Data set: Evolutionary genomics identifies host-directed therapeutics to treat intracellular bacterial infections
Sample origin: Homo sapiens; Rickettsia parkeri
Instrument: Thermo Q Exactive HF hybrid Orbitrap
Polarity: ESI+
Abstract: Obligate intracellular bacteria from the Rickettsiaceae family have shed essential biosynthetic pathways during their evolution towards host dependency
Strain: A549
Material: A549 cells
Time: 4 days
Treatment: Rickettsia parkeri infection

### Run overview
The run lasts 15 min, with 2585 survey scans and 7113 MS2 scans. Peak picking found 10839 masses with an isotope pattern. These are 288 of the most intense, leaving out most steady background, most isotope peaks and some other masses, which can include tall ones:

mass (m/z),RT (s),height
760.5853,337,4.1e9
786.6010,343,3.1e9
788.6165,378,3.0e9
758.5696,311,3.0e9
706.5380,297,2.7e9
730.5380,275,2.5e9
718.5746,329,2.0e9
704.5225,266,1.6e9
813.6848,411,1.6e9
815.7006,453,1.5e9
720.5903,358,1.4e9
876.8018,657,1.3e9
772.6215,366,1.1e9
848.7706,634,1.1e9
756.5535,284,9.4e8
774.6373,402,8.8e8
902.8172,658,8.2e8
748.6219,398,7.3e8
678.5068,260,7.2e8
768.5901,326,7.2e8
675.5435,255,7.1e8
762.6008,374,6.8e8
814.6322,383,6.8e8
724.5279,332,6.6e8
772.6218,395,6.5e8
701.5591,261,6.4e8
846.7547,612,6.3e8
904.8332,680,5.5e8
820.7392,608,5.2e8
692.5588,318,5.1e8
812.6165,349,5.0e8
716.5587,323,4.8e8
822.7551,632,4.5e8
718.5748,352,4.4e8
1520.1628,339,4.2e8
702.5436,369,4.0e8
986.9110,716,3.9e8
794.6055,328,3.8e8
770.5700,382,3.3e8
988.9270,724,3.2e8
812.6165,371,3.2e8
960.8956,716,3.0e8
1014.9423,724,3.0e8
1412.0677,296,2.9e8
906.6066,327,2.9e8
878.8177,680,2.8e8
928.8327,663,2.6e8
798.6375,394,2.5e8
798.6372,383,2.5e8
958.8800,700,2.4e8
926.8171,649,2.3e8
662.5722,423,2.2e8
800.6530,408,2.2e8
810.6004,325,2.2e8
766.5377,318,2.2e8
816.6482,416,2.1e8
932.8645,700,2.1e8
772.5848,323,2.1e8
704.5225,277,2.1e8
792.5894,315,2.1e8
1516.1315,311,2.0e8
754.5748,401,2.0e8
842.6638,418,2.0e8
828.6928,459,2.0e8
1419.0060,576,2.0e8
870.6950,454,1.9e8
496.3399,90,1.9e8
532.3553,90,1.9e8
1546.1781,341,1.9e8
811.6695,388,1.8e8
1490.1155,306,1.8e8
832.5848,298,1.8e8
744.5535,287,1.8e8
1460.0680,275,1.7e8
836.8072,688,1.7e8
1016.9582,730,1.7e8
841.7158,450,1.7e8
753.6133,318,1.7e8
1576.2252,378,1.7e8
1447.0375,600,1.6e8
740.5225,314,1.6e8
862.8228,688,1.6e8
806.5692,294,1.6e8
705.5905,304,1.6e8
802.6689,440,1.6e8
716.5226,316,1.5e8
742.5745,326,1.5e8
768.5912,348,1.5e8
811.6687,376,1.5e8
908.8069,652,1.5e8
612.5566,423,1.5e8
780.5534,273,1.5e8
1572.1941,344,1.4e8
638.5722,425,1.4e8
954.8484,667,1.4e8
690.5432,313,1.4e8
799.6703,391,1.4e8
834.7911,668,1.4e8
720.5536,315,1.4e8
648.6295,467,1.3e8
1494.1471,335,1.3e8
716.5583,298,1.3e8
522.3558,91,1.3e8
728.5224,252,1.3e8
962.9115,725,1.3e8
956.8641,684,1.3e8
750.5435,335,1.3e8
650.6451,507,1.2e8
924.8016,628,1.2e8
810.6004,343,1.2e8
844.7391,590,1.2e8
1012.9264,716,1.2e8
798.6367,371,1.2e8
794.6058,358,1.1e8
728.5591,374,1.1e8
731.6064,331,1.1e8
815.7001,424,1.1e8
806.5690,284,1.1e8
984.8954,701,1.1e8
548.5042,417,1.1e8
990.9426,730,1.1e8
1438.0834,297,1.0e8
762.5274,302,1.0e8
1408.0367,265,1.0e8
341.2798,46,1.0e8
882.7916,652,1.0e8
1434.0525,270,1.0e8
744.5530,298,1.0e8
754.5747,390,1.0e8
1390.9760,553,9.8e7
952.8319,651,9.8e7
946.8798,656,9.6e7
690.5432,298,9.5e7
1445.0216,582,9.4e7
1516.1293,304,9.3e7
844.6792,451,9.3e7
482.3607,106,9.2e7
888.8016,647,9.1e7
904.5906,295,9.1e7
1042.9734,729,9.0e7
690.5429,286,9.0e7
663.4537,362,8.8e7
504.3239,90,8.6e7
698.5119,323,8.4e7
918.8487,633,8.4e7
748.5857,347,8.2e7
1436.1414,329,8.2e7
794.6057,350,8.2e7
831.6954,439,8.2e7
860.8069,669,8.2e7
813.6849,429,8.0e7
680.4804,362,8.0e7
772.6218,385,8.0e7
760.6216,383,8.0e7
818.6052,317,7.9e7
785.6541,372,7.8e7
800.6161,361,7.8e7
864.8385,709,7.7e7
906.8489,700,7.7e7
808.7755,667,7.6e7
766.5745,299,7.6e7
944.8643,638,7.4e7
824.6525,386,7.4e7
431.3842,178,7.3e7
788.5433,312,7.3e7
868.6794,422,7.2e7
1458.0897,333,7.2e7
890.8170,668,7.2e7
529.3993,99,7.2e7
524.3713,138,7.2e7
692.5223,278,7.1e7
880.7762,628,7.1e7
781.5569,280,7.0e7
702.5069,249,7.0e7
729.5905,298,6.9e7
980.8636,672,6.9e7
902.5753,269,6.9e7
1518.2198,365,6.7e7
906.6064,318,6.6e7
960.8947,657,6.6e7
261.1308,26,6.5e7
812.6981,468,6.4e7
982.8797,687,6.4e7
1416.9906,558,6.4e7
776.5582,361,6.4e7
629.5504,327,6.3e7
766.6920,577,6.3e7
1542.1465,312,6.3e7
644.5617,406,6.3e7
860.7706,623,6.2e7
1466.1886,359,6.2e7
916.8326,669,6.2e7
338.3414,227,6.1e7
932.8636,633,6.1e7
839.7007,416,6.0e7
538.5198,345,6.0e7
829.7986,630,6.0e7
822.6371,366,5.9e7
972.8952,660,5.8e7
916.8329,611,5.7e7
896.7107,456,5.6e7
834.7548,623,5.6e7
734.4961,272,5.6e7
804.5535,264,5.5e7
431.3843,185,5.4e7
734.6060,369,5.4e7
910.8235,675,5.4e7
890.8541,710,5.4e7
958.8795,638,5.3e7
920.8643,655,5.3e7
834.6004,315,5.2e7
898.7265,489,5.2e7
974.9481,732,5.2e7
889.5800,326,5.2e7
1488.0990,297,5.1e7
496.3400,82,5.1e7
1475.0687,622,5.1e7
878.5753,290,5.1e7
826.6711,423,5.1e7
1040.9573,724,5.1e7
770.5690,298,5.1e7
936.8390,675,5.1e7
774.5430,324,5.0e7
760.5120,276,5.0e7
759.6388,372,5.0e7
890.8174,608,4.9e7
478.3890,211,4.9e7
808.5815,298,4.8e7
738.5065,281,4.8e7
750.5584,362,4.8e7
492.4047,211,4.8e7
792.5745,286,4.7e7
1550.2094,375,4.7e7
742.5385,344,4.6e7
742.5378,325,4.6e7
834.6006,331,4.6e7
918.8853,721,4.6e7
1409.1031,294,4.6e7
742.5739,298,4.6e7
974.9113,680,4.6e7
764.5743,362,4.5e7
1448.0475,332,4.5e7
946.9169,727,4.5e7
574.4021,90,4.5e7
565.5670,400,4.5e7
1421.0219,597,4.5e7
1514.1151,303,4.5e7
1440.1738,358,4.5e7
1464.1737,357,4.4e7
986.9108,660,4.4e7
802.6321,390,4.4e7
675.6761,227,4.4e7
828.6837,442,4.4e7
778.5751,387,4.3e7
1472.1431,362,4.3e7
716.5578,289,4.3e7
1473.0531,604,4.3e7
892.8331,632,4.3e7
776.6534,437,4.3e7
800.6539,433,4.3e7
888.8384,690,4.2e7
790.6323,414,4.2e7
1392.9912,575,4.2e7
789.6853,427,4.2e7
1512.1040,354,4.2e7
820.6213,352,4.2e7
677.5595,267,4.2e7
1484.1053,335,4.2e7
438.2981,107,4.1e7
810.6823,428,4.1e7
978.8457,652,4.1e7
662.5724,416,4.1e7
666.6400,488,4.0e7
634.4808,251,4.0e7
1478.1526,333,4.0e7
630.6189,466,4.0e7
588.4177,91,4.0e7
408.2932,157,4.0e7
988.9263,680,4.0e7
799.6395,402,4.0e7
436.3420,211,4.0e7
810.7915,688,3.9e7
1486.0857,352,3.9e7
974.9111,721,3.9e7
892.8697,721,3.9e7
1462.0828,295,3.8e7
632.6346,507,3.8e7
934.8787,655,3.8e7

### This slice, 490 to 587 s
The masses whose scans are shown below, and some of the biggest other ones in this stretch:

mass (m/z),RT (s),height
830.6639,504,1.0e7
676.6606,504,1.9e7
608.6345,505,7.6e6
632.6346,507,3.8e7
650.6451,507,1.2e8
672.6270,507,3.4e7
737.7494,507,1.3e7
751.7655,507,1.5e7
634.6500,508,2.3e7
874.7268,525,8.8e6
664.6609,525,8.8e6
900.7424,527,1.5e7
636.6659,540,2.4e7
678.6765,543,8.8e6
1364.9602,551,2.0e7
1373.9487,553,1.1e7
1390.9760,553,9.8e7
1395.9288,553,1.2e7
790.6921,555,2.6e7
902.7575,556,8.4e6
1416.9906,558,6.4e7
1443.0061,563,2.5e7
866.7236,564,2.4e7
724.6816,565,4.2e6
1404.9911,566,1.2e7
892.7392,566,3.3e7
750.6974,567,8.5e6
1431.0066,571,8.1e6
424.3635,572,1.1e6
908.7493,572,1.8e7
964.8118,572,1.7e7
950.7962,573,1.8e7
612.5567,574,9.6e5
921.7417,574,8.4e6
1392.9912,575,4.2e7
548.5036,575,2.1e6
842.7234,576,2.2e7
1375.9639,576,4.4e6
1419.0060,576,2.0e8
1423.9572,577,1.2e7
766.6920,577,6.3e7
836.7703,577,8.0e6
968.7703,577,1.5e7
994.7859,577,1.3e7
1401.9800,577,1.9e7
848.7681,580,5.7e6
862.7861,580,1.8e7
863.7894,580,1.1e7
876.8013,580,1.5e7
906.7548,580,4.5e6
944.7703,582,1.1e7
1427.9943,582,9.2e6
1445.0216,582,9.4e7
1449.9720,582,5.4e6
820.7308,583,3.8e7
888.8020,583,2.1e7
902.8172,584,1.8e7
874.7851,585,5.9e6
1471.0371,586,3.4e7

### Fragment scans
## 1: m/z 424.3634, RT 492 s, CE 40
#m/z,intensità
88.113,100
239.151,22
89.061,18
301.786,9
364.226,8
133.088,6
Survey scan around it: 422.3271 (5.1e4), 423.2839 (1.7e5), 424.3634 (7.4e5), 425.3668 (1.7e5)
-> Composition C22H50NO6+; not identified further. Class: Organooxygen compounds.
Assigned peaks: 239.151: C10H23O6+

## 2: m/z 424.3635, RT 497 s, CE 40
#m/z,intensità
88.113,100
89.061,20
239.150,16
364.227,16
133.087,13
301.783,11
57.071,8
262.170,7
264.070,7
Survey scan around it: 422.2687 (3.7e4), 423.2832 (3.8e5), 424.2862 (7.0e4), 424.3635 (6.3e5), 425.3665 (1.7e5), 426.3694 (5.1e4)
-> Composition C22H50NO6+; not identified further. Class: Organooxygen compounds.
Assigned peaks: 57.071: C4H9+; 239.150: C10H23O6+

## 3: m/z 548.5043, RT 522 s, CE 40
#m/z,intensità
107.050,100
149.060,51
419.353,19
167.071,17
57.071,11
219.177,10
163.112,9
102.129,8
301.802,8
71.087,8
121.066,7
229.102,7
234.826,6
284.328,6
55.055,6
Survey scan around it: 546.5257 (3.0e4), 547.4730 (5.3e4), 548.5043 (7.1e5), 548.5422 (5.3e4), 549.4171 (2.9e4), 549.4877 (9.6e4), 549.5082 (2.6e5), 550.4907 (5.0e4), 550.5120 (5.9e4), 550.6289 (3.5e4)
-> Likely Irganox 1076, CCCCCCCCCCCCCCCCCCOC(=O)CCc1cc(C(C)(C)C)c(O)c(C(C)(C)C)c1 or a close isomer (C35H62O3, [M+NH4]+). Class: Fatty Acyls.
Assigned peaks: 55.055: C4H7+; 57.071: C4H9+; 71.087: C5H11+; 107.050: C7H7O+; 121.066: C8H9O+; 149.060: C9H9O2+; 163.112: C11H15O+; 167.071: C9H11O3+; 219.177: C15H23O+; 419.353: C27H47O3+

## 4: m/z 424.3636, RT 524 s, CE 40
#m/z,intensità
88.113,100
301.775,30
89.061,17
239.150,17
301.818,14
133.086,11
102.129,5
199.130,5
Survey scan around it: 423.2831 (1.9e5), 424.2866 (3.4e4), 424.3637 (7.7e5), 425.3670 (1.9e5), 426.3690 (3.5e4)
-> Ion formula probably C22H50NO6+. Class: Organooxygen compounds.
Assigned peaks: 239.150: C10H23O6+

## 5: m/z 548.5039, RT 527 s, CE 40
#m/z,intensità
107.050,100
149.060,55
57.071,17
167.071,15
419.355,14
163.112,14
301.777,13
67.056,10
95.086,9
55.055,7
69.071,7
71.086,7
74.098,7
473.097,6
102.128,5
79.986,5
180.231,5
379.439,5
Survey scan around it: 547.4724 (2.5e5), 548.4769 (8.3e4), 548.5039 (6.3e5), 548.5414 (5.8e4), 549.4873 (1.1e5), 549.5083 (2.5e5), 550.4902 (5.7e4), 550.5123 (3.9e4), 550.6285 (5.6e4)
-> Likely Irganox 1076, CCCCCCCCCCCCCCCCCCOC(=O)CCc1cc(C(C)(C)C)c(O)c(C(C)(C)C)c1 or a close isomer (C35H62O3, [M+NH4]+). Class: Fatty Acyls.
Assigned peaks: 55.055: C4H7+; 57.071: C4H9+; 67.056: C5H7+; 69.071: C5H9+; 71.086: C5H11+; 95.086: C7H11+; 107.050: C7H7O+; 149.060: C9H9O2+; 163.112: C11H15O+; 167.071: C9H11O3+; 419.355: C27H47O3+

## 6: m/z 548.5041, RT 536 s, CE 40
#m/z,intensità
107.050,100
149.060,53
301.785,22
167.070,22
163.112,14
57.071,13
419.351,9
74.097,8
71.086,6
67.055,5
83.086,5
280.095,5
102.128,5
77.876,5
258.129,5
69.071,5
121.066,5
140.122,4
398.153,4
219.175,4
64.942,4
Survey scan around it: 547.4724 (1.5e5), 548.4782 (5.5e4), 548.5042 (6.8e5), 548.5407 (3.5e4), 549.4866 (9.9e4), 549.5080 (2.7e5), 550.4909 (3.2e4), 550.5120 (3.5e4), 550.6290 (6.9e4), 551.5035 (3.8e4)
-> Likely Irganox 1076, CCCCCCCCCCCCCCCCCCOC(=O)CCc1cc(C(C)(C)C)c(O)c(C(C)(C)C)c1 or a close isomer (C35H62O3, [M+NH4]+). Class: Fatty Acyls.
Assigned peaks: 57.071: C4H9+; 67.055: C5H7+; 69.071: C5H9+; 71.086: C5H11+; 83.086: C6H11+; 107.050: C7H7O+; 121.066: C8H9O+; 149.060: C9H9O2+; 163.112: C11H15O+; 219.175: C15H23O+

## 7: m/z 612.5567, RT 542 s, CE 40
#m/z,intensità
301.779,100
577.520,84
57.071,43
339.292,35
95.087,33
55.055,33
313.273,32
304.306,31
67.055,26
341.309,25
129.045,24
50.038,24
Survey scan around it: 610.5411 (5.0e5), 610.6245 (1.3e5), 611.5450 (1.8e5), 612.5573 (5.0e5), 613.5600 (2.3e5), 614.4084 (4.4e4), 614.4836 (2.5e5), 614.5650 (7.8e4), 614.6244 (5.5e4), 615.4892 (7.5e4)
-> Composition C37H74NO5+; not identified further.

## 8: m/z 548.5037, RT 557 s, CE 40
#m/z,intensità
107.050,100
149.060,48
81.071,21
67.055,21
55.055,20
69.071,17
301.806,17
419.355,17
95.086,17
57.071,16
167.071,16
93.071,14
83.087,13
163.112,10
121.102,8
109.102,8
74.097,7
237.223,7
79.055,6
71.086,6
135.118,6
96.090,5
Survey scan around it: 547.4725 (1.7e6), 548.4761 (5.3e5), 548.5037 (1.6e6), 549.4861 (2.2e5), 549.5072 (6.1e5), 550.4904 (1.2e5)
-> Likely Irganox 1076, CCCCCCCCCCCCCCCCCCOC(=O)CCc1cc(C(C)(C)C)c(O)c(C(C)(C)C)c1 or a close isomer (C35H62O3, [M+NH4]+). Class: Fatty Acyls.
Assigned peaks: 55.055: C4H7+; 57.071: C4H9+; 67.055: C5H7+; 69.071: C5H9+; 71.086: C5H11+; 79.055: C6H7+; 81.071: C6H9+; 83.087: C6H11+; 93.071: C7H9+; 95.086: C7H11+; 107.050: C7H7O+; 109.102: C8H13+; 121.102: C9H13+; 135.118: C10H15+; 149.060: C9H9O2+; 163.112: C11H15O+; 167.071: C9H11O3+; 237.223: C16H29O+; 419.355: C27H47O3+
Possible structures for C35H62O3 [M+NH4]+ (probability): Irganox 1076, CCCCCCCCCCCCCCCCCCOC(=O)CCc1cc(C(C)(C)C)c(O)c(C(C)(C)C)c1, p=0.48; octadecyl 3-(2,6-ditert-butyl-4-hydroxyphenyl)propanoate, CCCCCCCCCCCCCCCCCCOC(=O)CCc1c(C(C)(C)C)cc(O)cc1C(C)(C)C, p=0.03; other, p=0.49

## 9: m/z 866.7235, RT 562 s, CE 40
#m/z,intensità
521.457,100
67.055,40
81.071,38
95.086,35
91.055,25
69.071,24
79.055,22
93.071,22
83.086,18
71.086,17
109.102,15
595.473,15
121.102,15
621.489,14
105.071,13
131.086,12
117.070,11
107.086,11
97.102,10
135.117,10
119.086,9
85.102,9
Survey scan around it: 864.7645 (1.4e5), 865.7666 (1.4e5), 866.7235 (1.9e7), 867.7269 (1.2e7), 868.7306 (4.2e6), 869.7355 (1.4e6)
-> Lipid: TG 52:7 (C55H92O6, [M+NH4]+).
Assigned peaks: 67.055: C5H7+; 69.071: C5H9+; 71.086: C5H11+; 79.055: C6H7+; 81.071: C6H9+; 83.086: C6H11+; 85.102: C6H13+; 91.055: C7H7+; 93.071: C7H9+; 95.086: C7H11+; 97.102: C7H13+; 105.071: C8H9+; 107.086: C8H11+; 109.102: C8H13+; 117.070: C9H9+; 119.086: C9H11+; 121.102: C9H13+; 131.086: C10H11+; 135.117: C10H15+

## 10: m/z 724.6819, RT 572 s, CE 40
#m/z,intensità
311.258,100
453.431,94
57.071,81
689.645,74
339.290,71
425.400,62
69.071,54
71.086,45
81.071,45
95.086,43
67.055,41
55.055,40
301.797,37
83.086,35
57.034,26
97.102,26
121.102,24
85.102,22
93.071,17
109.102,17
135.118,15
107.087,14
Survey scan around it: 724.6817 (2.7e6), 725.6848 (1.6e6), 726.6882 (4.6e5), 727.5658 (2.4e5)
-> Fragments are those of a diacylglycerol. Mass fits DG 42:1, C45H86O5, as [M+NH4]+.
Assigned peaks: 55.055: C4H7+; 57.034: C3H5O+; 57.071: C4H9+; 67.055: C5H7+; 69.071: C5H9+; 71.086: C5H11+; 81.071: C6H9+; 83.086: C6H11+; 85.102: C6H13+; 93.071: C7H9+; 95.086: C7H11+; 97.102: C7H13+; 107.087: C8H11+; 109.102: C8H13+; 121.102: C9H13+; 135.118: C10H15+

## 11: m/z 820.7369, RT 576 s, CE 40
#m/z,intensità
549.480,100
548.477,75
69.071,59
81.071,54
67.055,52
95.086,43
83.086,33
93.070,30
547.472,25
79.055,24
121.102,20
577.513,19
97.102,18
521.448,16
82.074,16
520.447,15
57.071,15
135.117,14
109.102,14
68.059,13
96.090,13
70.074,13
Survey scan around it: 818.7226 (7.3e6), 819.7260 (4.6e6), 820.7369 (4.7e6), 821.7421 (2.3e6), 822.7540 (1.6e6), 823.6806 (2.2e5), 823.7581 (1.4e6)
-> Ion formula probably C51H98NO6+.
Assigned peaks: 57.071: C4H9+; 67.055: C5H7+; 69.071: C5H9+; 79.055: C6H7+; 81.071: C6H9+; 83.086: C6H11+; 93.070: C7H9+; 95.086: C7H11+; 97.102: C7H13+; 109.102: C8H13+; 121.102: C9H13+; 521.448: C32H59NO4+•; 549.480: C34H63NO4+•

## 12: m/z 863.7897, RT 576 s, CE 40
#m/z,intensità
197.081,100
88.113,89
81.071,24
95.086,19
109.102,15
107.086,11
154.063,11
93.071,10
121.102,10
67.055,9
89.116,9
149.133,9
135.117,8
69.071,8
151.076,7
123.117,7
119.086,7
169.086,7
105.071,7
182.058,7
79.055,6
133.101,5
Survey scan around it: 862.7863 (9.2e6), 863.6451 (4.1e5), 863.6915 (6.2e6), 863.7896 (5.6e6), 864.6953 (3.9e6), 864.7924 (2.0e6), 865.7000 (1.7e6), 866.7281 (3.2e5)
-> Ion formula probably C54H104NO6+. What was isolated is the M+1 isotope of that ion. The spectrum may be mixed.

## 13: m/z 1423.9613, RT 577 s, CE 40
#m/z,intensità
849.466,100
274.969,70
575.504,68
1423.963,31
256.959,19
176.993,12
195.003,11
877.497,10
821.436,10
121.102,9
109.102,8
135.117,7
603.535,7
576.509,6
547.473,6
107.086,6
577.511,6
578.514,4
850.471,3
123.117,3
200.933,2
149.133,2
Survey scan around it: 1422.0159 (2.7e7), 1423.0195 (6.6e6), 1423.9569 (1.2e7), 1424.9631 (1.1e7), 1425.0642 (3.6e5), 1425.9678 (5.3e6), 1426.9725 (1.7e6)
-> Ion formula probably C77H142NaO17P2+. This ion alone may not settle the call. Much of the strong signal is not assigned to this ion.

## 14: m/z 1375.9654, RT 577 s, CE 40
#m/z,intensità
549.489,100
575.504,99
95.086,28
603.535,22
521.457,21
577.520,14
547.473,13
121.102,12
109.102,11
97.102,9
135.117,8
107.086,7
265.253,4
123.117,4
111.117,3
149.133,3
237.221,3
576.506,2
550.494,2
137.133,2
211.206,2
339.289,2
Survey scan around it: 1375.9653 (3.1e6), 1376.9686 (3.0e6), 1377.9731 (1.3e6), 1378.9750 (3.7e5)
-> Composition C75H141O17P2+; not identified further. Much of the strong signal is not assigned to this ion.

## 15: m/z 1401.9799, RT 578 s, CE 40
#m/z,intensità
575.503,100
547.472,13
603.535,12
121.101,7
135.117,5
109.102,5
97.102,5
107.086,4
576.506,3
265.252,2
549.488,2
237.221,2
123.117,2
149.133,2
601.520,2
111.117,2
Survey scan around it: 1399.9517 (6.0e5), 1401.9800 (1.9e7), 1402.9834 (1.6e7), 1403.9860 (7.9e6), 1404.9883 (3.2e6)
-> Comes out with scan 13, and together they fit one molecule, C77H142O17P2, as [M+Na]+ there and [M+H]+ here. So this ion is probably C77H143O17P2+.

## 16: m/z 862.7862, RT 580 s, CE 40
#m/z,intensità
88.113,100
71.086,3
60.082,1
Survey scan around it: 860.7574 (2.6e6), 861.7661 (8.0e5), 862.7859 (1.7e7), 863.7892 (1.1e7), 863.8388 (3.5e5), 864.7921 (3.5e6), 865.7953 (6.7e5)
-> Ion formula probably C54H104NO6+.

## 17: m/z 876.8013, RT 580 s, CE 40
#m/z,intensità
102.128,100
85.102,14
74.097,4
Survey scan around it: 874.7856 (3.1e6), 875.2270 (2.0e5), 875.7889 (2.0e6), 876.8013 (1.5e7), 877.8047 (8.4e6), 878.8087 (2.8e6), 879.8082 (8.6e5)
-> Ion formula probably C55H106NO6+. Class: Glycerolipids.
Assigned peaks: 85.102: C6H13+

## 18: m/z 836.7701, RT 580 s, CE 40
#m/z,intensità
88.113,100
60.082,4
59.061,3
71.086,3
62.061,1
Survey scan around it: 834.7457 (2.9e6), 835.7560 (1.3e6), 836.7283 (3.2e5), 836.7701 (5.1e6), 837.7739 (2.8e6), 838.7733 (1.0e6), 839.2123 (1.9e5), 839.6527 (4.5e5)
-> Ion formula probably C52H102NO6+. Class: Glycerolipids.

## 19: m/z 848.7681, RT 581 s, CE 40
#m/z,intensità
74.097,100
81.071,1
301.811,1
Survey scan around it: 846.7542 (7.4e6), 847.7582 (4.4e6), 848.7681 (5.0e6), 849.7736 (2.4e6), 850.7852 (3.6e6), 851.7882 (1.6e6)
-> Ion formula probably C53H102NO6+. A better scan would help confirm this.

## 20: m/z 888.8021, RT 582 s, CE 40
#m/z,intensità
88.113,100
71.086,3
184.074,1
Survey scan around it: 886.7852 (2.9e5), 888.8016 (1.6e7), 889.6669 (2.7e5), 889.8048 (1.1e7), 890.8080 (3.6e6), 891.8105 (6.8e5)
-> Ion formula probably C56H106NO6+. Class: Glycerolipids.

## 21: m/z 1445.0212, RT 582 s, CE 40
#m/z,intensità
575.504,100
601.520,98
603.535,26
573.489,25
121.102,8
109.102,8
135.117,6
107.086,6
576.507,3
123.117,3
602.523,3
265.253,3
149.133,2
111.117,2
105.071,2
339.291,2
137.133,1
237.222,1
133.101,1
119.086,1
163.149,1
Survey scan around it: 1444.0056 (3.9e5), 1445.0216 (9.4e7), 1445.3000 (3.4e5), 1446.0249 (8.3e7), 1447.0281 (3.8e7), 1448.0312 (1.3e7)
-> Composition C79H148NO17P2+; not identified further. Much of the strong signal is not assigned to this ion.

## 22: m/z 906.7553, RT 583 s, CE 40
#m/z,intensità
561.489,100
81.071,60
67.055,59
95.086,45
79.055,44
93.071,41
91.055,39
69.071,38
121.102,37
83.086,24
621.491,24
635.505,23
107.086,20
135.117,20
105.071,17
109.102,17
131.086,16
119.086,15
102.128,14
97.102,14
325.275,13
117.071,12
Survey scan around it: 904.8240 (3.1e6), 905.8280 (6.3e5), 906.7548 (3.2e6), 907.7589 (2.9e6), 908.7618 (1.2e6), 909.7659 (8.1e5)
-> Composition C58H100NO6+; not identified further. Class: Glycerolipids.
Assigned peaks: 67.055: C5H7+; 69.071: C5H9+; 79.055: C6H7+; 81.071: C6H9+; 83.086: C6H11+; 91.055: C7H7+; 93.071: C7H9+; 95.086: C7H11+; 97.102: C7H13+; 105.071: C8H9+; 107.086: C8H11+; 109.102: C8H13+; 117.071: C9H9+; 119.086: C9H11+; 121.102: C9H13+; 131.086: C10H11+; 135.117: C10H15+; 621.491: C41H65O4+

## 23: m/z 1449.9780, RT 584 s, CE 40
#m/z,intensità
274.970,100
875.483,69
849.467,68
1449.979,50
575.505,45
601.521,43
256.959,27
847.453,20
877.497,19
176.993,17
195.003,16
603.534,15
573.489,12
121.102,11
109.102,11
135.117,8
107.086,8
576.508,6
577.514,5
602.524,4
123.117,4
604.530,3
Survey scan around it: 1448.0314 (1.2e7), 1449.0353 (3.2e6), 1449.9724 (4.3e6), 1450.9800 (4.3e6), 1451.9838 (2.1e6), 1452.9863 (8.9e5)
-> Appears at about the same time as scan 21, and the two masses fit one molecule, C79H144O17P2, as [M+NH4]+ there and [M+Na]+ here. So this ion is probably C79H144NaO17P2+.

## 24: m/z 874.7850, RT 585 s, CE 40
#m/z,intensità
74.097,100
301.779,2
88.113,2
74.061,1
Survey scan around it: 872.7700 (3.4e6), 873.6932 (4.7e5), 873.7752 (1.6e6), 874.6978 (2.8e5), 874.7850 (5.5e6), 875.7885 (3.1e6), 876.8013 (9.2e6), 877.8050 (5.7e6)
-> Ion formula probably C55H104NO6+.

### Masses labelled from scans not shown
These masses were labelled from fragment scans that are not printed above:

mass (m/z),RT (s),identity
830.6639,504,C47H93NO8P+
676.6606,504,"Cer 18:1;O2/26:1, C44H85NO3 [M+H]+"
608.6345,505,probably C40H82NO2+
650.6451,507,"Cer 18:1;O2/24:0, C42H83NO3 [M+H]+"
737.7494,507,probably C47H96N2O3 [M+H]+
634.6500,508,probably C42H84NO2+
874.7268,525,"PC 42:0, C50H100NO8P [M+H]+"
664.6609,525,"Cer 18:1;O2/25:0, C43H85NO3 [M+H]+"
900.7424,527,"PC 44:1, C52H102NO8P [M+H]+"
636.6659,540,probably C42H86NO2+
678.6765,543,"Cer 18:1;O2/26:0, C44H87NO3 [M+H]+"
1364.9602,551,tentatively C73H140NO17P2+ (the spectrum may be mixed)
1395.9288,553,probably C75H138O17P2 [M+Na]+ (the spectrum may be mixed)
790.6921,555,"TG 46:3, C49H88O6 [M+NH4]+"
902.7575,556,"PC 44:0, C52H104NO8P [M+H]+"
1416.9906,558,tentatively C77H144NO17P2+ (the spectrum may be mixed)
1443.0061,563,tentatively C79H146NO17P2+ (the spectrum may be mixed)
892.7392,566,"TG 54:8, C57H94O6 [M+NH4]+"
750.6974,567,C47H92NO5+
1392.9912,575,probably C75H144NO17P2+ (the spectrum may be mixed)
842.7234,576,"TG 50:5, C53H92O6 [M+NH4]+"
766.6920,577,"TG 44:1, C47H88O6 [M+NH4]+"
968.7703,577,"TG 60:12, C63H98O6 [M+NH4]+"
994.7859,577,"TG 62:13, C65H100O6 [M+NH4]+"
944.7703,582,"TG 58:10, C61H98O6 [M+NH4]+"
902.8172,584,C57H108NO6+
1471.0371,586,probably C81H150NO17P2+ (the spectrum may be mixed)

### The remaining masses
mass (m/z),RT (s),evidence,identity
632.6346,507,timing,probably [M+H-H2O]+ of the molecule that gives 650.6451 (Cer 18:1;O2/24:0)
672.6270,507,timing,probably [M+Na]+ of the molecule that gives 650.6451 (Cer 18:1;O2/24:0)
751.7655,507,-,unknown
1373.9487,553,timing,probably [M+H]+ of the molecule that gives 1395.9288 (C75H138O17P2)
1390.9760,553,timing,probably [M+NH4]+ of the molecule that gives 1395.9288 (C75H138O17P2)
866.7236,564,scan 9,"TG 52:7, C55H92O6 [M+NH4]+"
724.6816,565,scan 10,"DG 42:1, C45H86O5 [M+NH4]+"
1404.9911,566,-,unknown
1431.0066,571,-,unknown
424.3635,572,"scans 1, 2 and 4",C22H50NO6+
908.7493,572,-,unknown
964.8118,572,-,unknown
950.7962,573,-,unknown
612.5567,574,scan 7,probably C37H74NO5+
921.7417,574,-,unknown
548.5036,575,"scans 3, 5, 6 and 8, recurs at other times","likely Irganox 1076 or an isomer, C35H62O3 [M+NH4]+, usually a lab contaminant (perhaps background, or a peak's tail)"
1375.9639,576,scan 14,probably C75H141O17P2+ (the spectrum may be mixed)
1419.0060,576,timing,probably [M+NH4]+ of the molecule that gives 1401.9800 (tentatively C77H142O17P2)
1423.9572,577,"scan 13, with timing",probably [M+Na]+ of the molecule that gives 1401.9800 (tentatively C77H142O17P2)
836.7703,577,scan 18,tentatively C52H102NO6+
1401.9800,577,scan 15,"tentatively C77H143O17P2+ (the spectrum may be mixed), which with 1423.9572 and 1419.0060 fits [M+H]+ of C77H142O17P2"
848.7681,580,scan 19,tentatively C53H102NO6+
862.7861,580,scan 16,tentatively C54H104NO6+
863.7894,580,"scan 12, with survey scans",probably an isotope peak of 862.7861
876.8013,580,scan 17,tentatively C55H106NO6+
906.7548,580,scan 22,C58H100NO6+
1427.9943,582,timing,probably [M+H]+ of the molecule that gives 1445.0216 (C79H144O17P2)
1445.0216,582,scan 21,"probably C79H148NO17P2+ (the spectrum may be mixed), which with 1427.9943 and 1449.9720 fits [M+NH4]+ of C79H144O17P2"
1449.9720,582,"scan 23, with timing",probably [M+Na]+ of the molecule that gives 1445.0216 (C79H144O17P2)
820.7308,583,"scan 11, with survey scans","probably an isotope peak of 818.7234, and not the ion that its scan alone suggests"
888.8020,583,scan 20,tentatively C56H106NO6+
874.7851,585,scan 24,tentatively C55H104NO6+

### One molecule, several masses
- At 507 s, 3 masses probably come from one molecule, Cer 18:1;O2/24:0 (C42H83NO3): 650.6451 [M+H]+, 672.6270 [M+Na]+ and 632.6346 [M+H-H2O]+.
- At 553 s, 3 masses probably come from one molecule, C75H138O17P2: 1395.9288 [M+Na]+, 1373.9487 [M+H]+ and 1390.9760 [M+NH4]+.
- At 577 s, 3 masses probably come from one molecule, C77H142O17P2: 1401.9800 [M+H]+, 1423.9572 [M+Na]+ and 1419.0060 [M+NH4]+.
- At 582 s, 3 masses probably come from one molecule, C79H144O17P2: 1445.0216 [M+NH4]+, 1427.9943 [M+H]+ and 1449.9720 [M+Na]+.